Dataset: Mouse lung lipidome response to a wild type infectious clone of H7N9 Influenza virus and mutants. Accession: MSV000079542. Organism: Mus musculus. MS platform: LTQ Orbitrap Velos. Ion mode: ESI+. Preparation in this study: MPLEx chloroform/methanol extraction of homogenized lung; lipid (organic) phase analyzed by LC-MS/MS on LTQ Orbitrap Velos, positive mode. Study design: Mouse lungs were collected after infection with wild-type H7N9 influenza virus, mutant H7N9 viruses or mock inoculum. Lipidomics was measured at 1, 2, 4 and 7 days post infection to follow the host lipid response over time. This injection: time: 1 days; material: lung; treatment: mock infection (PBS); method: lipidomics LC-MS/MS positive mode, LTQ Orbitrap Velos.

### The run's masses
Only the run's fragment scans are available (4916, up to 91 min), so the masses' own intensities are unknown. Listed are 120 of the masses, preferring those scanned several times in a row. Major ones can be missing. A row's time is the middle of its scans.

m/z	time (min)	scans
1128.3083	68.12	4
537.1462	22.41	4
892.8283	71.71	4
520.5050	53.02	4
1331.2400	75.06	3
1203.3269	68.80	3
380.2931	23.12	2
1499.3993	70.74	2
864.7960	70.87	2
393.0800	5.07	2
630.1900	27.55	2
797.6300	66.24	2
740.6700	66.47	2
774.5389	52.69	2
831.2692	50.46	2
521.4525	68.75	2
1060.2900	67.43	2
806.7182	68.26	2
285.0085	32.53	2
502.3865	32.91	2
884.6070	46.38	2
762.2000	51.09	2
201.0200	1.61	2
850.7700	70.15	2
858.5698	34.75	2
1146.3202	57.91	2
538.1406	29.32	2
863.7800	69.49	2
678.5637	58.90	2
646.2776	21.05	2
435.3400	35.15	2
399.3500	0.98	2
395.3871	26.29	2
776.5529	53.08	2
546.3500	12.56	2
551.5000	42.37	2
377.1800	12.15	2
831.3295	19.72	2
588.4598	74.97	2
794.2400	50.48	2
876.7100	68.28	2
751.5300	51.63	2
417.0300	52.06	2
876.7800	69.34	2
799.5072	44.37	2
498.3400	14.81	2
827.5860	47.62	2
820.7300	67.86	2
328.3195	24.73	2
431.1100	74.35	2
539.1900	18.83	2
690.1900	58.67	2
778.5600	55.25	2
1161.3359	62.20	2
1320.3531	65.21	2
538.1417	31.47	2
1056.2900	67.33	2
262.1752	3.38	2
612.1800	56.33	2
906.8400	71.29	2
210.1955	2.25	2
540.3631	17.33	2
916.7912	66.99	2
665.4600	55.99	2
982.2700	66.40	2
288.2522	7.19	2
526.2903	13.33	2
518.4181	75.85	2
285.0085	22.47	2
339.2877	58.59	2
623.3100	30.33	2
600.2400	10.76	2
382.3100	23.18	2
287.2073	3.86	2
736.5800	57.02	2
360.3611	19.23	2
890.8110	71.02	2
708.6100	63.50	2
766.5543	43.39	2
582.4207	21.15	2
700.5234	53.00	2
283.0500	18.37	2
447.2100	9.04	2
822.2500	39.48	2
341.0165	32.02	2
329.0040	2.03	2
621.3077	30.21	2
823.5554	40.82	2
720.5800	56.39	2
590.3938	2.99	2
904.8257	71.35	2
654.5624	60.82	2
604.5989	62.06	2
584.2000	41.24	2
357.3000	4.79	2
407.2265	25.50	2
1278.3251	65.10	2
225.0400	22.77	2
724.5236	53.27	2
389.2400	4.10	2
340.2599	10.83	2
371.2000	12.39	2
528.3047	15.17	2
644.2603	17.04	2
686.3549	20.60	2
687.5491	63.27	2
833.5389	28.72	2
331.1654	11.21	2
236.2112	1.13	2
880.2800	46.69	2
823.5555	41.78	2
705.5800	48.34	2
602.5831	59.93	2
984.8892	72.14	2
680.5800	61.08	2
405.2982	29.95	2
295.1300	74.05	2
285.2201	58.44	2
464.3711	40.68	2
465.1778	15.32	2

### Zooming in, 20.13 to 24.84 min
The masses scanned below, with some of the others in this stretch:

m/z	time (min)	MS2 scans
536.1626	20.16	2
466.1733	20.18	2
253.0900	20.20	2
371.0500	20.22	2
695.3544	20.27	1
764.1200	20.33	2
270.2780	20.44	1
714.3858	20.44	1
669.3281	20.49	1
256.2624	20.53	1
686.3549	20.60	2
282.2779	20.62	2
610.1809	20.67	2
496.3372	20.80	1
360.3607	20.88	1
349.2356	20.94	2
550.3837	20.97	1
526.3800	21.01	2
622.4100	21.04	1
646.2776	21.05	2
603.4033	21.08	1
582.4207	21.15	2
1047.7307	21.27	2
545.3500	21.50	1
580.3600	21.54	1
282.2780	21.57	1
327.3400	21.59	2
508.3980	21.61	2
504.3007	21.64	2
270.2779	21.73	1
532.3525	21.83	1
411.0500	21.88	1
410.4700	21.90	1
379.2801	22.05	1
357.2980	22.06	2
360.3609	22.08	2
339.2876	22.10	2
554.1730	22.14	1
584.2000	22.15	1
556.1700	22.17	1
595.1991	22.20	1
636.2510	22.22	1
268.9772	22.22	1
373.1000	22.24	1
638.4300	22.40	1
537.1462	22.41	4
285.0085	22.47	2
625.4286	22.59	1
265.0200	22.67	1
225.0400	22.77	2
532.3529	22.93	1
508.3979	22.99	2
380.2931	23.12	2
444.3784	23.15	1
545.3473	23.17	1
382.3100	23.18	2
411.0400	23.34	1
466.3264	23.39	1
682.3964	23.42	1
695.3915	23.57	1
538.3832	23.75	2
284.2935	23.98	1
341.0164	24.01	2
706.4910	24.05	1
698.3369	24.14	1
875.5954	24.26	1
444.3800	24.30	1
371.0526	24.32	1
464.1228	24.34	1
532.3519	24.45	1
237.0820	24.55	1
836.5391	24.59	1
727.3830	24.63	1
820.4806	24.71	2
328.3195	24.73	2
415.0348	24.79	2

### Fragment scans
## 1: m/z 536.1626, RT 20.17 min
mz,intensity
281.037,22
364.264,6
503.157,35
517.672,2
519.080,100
Reads as siloxane background ion. A better scan would help confirm this.

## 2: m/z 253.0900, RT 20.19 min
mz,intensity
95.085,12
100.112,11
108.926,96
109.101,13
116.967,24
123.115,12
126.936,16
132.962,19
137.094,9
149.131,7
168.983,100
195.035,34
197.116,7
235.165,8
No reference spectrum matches. Formula: undetermined. By mass alone: 109.101 C8H13+, 95.085 C7H11+.

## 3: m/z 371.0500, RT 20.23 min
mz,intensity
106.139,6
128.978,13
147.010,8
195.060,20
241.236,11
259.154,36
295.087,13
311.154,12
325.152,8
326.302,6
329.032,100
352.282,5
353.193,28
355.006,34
Reads as metal adduct ion. A better scan would help confirm this.

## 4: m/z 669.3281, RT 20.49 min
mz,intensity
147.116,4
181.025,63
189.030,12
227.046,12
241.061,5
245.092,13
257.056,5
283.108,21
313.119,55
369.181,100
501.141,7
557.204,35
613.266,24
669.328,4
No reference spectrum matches. Formula candidates: C41H46N2NaO5+ 0.12. Precursor loses C4H8 to 613.266.

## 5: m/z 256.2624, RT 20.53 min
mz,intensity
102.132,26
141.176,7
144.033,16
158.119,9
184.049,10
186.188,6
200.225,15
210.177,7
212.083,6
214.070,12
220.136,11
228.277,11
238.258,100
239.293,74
Ion formula probably C16H34NO+. A better scan would help confirm this. Much of the strong signal is not assigned to this ion.

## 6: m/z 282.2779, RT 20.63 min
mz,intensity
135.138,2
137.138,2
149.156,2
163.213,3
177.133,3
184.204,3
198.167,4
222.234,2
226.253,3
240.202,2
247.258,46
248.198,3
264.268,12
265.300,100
Composition C18H36NO+; not identified further. A better scan would help confirm this. Much of the strong signal is not assigned to this ion.

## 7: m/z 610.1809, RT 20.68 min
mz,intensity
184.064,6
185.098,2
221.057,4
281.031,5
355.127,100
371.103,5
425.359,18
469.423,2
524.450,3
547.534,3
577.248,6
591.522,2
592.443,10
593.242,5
Reads as siloxane background ion. A better scan would help confirm this.

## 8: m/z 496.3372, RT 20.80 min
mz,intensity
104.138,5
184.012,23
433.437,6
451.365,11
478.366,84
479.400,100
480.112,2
Ion formula probably C24H51NO7P+. Much of the strong signal is not assigned to this ion.

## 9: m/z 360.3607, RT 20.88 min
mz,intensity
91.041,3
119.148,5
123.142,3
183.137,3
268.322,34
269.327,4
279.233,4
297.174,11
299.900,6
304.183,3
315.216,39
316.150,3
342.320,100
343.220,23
Ion formula probably C25H46N+. Much of the strong signal is not assigned to this ion.

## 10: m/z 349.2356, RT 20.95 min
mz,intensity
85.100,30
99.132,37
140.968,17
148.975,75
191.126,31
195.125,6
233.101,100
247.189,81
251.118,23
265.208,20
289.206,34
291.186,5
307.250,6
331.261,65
Composition C21H33O4+; not identified further. A better scan would help confirm this. Much of the strong signal is not assigned to this ion.

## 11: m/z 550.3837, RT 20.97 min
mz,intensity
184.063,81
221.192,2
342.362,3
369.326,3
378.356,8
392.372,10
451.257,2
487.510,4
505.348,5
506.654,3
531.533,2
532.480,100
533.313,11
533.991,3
Ion formula probably C28H57NO7P+. A better scan would help confirm this. Much of the strong signal is not assigned to this ion.

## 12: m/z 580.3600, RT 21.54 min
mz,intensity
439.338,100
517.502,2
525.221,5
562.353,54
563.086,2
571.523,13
Composition C28H55NO9P+; not identified further. Likely class: Glycerophospholipids.
Assigned peaks:
439.338: C26H47O5+

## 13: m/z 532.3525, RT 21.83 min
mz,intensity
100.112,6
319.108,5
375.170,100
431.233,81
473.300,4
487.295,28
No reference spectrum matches. Formula candidates: C31H51NO4P+ 0.61. If right, neutral C31H50NO4P, [M+H]+. If C31H51NO4P+: assigned ions: 487.295 C29H44O4P+, 431.233 C25H36O4P+, 375.170 C21H28O4P+, 319.108 C17H20O4P+, 100.112 C6H14N+. Precursor loses C2H7N to 487.295.

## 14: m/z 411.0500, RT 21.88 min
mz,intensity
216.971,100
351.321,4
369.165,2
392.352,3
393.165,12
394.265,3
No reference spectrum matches. Formula candidates: C12H15N2O14+ 0.19.

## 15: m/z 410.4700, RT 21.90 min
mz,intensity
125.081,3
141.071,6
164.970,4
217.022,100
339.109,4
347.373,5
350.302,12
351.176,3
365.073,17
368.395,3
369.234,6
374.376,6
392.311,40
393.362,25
Ion formula probably C28H60N+. Much of the strong signal is not assigned to this ion.

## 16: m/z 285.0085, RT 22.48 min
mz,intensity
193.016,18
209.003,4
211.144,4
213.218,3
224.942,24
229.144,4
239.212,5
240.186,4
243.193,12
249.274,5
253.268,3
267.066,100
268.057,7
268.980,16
Reads as inorganic or metal-containing ion. A better scan would help confirm this.

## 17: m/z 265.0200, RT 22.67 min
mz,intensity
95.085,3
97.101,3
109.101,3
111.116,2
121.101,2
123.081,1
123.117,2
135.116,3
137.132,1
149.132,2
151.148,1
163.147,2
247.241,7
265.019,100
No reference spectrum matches. Formula: undetermined.

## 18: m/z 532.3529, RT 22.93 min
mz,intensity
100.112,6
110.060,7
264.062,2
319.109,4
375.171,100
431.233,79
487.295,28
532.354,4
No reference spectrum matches. Formula candidates: C31H51NO4P+ 0.54. If right, neutral C31H50NO4P, [M+H]+. If C31H51NO4P+: assigned product ions: 487.295 C29H44O4P+, 431.233 C25H36O4P+, 375.171 C21H28O4P+, 319.109 C17H20O4P+, 110.060 C6H8NO+, 100.112 C6H14N+. Precursor loses C2H7N to 487.295.

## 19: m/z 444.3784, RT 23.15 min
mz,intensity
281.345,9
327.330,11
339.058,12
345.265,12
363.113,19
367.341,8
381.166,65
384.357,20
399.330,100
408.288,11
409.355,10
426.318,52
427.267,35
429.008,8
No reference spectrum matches. Formula: undetermined. Precursor loses C2H4O2 to 384.357.

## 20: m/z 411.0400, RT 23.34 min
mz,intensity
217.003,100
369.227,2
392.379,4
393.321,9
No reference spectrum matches. Formula candidates: C16H19BrF3O4+ 0.95. If right, neutral C16H18BrF3O4, [M+H]+.

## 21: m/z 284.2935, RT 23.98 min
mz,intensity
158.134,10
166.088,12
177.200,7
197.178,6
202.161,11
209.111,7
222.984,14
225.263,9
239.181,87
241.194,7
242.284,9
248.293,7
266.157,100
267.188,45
Ion formula probably C18H38NO+. Much of the strong signal is not assigned to this ion.

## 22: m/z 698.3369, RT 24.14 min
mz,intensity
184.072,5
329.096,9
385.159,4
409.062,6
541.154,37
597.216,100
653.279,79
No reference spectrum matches. Formula candidates: C38H49N3NaO8+ 0.08. Precursor loses C2H7N to 653.279.

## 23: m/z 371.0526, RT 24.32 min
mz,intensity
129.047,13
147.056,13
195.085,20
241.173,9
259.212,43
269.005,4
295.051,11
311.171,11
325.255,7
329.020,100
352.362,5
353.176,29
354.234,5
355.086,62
Reads as metal adduct ion. A better scan would help confirm this.

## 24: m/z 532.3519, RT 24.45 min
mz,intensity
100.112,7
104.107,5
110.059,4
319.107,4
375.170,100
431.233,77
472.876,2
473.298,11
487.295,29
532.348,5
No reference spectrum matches. Formula candidates: C31H51NO4P+ 0.77. If right, neutral C31H50NO4P, [M+H]+. If C31H51NO4P+: assigned ions: 487.295 C29H44O4P+, 431.233 C25H36O4P+, 375.170 C21H28O4P+, 104.107 C5H14NO+, 100.112 C6H14N+. Precursor loses C2H7N to 487.295.

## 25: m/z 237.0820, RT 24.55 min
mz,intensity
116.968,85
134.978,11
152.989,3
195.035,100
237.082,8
Reads as inorganic or metal-containing ion.

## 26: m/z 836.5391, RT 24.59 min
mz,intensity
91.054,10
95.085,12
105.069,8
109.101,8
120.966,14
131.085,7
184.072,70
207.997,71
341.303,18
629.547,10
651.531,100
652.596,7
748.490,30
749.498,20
A weak lead: PS 40:6, C46H78NO10P, [M+H]+.
Assigned peaks:
91.054: C7H7+
95.085: C7H11+
105.069: C8H9+
109.101: C8H13+
131.085: C10H11+
184.072: C5H15NO4P+
341.303: C21H41O3+
629.547: C41H73O4+
748.490: C42H71NO8P+

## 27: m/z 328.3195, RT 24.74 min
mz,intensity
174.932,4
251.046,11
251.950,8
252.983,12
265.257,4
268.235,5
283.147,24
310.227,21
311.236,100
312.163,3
Composition C20H42NO2+; not identified further. Much of the strong signal is not assigned to this ion.

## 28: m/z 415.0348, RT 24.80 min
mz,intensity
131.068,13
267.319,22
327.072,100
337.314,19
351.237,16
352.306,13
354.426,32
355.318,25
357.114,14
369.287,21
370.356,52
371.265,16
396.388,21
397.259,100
Reads as inorganic or metal-containing ion. A better scan would help confirm this.

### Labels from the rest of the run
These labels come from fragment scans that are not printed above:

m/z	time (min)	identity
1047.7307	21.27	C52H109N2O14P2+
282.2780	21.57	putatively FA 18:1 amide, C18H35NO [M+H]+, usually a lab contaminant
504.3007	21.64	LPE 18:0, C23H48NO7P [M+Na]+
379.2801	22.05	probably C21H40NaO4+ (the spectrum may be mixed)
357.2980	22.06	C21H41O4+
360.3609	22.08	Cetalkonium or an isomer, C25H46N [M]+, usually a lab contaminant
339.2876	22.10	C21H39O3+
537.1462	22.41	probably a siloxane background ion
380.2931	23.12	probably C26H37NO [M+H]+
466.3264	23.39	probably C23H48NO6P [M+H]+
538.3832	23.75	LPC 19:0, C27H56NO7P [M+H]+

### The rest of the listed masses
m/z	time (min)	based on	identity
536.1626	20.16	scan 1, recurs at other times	probably a siloxane background ion (perhaps background, or a peak's tail)
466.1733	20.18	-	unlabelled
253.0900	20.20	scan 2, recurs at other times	unlabelled (perhaps background, or a peak's tail)
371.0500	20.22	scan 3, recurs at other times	probably a metal adduct ion (perhaps background, or a peak's tail)
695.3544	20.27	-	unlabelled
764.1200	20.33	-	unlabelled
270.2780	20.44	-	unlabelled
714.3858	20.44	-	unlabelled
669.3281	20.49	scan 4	unlabelled
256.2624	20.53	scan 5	tentatively C16H34NO+ (the spectrum may be mixed)
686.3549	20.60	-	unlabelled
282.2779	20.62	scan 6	probably C18H36NO+ (the spectrum may be mixed)
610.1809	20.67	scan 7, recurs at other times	probably a siloxane background ion (perhaps background, or a peak's tail)
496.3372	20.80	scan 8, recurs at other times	tentatively C24H51NO7P+ (the spectrum may be mixed) (perhaps background, or a peak's tail)
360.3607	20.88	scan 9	tentatively C25H46N+ (the spectrum may be mixed)
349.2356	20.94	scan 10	probably C21H33O4+ (the spectrum may be mixed)
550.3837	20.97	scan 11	tentatively C28H57NO7P+ (the spectrum may be mixed)
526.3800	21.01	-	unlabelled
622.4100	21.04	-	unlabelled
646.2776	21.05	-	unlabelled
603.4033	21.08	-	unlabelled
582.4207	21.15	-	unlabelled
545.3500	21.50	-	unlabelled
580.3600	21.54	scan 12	C28H55NO9P+
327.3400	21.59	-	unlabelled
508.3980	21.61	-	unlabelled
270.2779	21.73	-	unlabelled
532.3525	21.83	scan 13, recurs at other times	unlabelled (perhaps background, or a peak's tail)
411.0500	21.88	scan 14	unlabelled
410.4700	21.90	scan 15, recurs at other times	tentatively C28H60N+ (the spectrum may be mixed) (perhaps background, or a peak's tail)
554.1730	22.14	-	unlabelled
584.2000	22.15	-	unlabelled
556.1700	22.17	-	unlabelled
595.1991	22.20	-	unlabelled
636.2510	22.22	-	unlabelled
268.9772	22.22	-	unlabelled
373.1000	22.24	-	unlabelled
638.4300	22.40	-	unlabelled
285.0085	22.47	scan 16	probably an inorganic or metal-containing ion
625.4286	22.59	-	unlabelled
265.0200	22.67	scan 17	unlabelled
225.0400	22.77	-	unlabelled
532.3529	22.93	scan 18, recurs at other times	unlabelled (perhaps background, or a peak's tail)
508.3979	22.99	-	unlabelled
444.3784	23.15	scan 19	unlabelled
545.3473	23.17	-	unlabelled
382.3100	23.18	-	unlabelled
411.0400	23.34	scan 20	unlabelled
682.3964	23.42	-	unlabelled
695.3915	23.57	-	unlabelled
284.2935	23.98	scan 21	tentatively C18H38NO+ (the spectrum may be mixed)
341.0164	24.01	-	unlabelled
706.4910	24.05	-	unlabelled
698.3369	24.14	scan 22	unlabelled
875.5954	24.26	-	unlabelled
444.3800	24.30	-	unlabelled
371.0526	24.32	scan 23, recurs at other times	probably a metal adduct ion (perhaps background, or a peak's tail)
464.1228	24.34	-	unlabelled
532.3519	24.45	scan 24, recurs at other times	unlabelled (perhaps background, or a peak's tail)
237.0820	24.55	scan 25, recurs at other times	probably an inorganic or metal-containing ion (perhaps background, or a peak's tail)
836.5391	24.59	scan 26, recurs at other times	tentatively PS 40:6, C46H78NO10P [M+H]+ (perhaps background, or a peak's tail)
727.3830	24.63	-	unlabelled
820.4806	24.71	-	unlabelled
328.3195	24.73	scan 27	probably C20H42NO2+ (the spectrum may be mixed)
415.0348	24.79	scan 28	probably an inorganic or metal-containing ion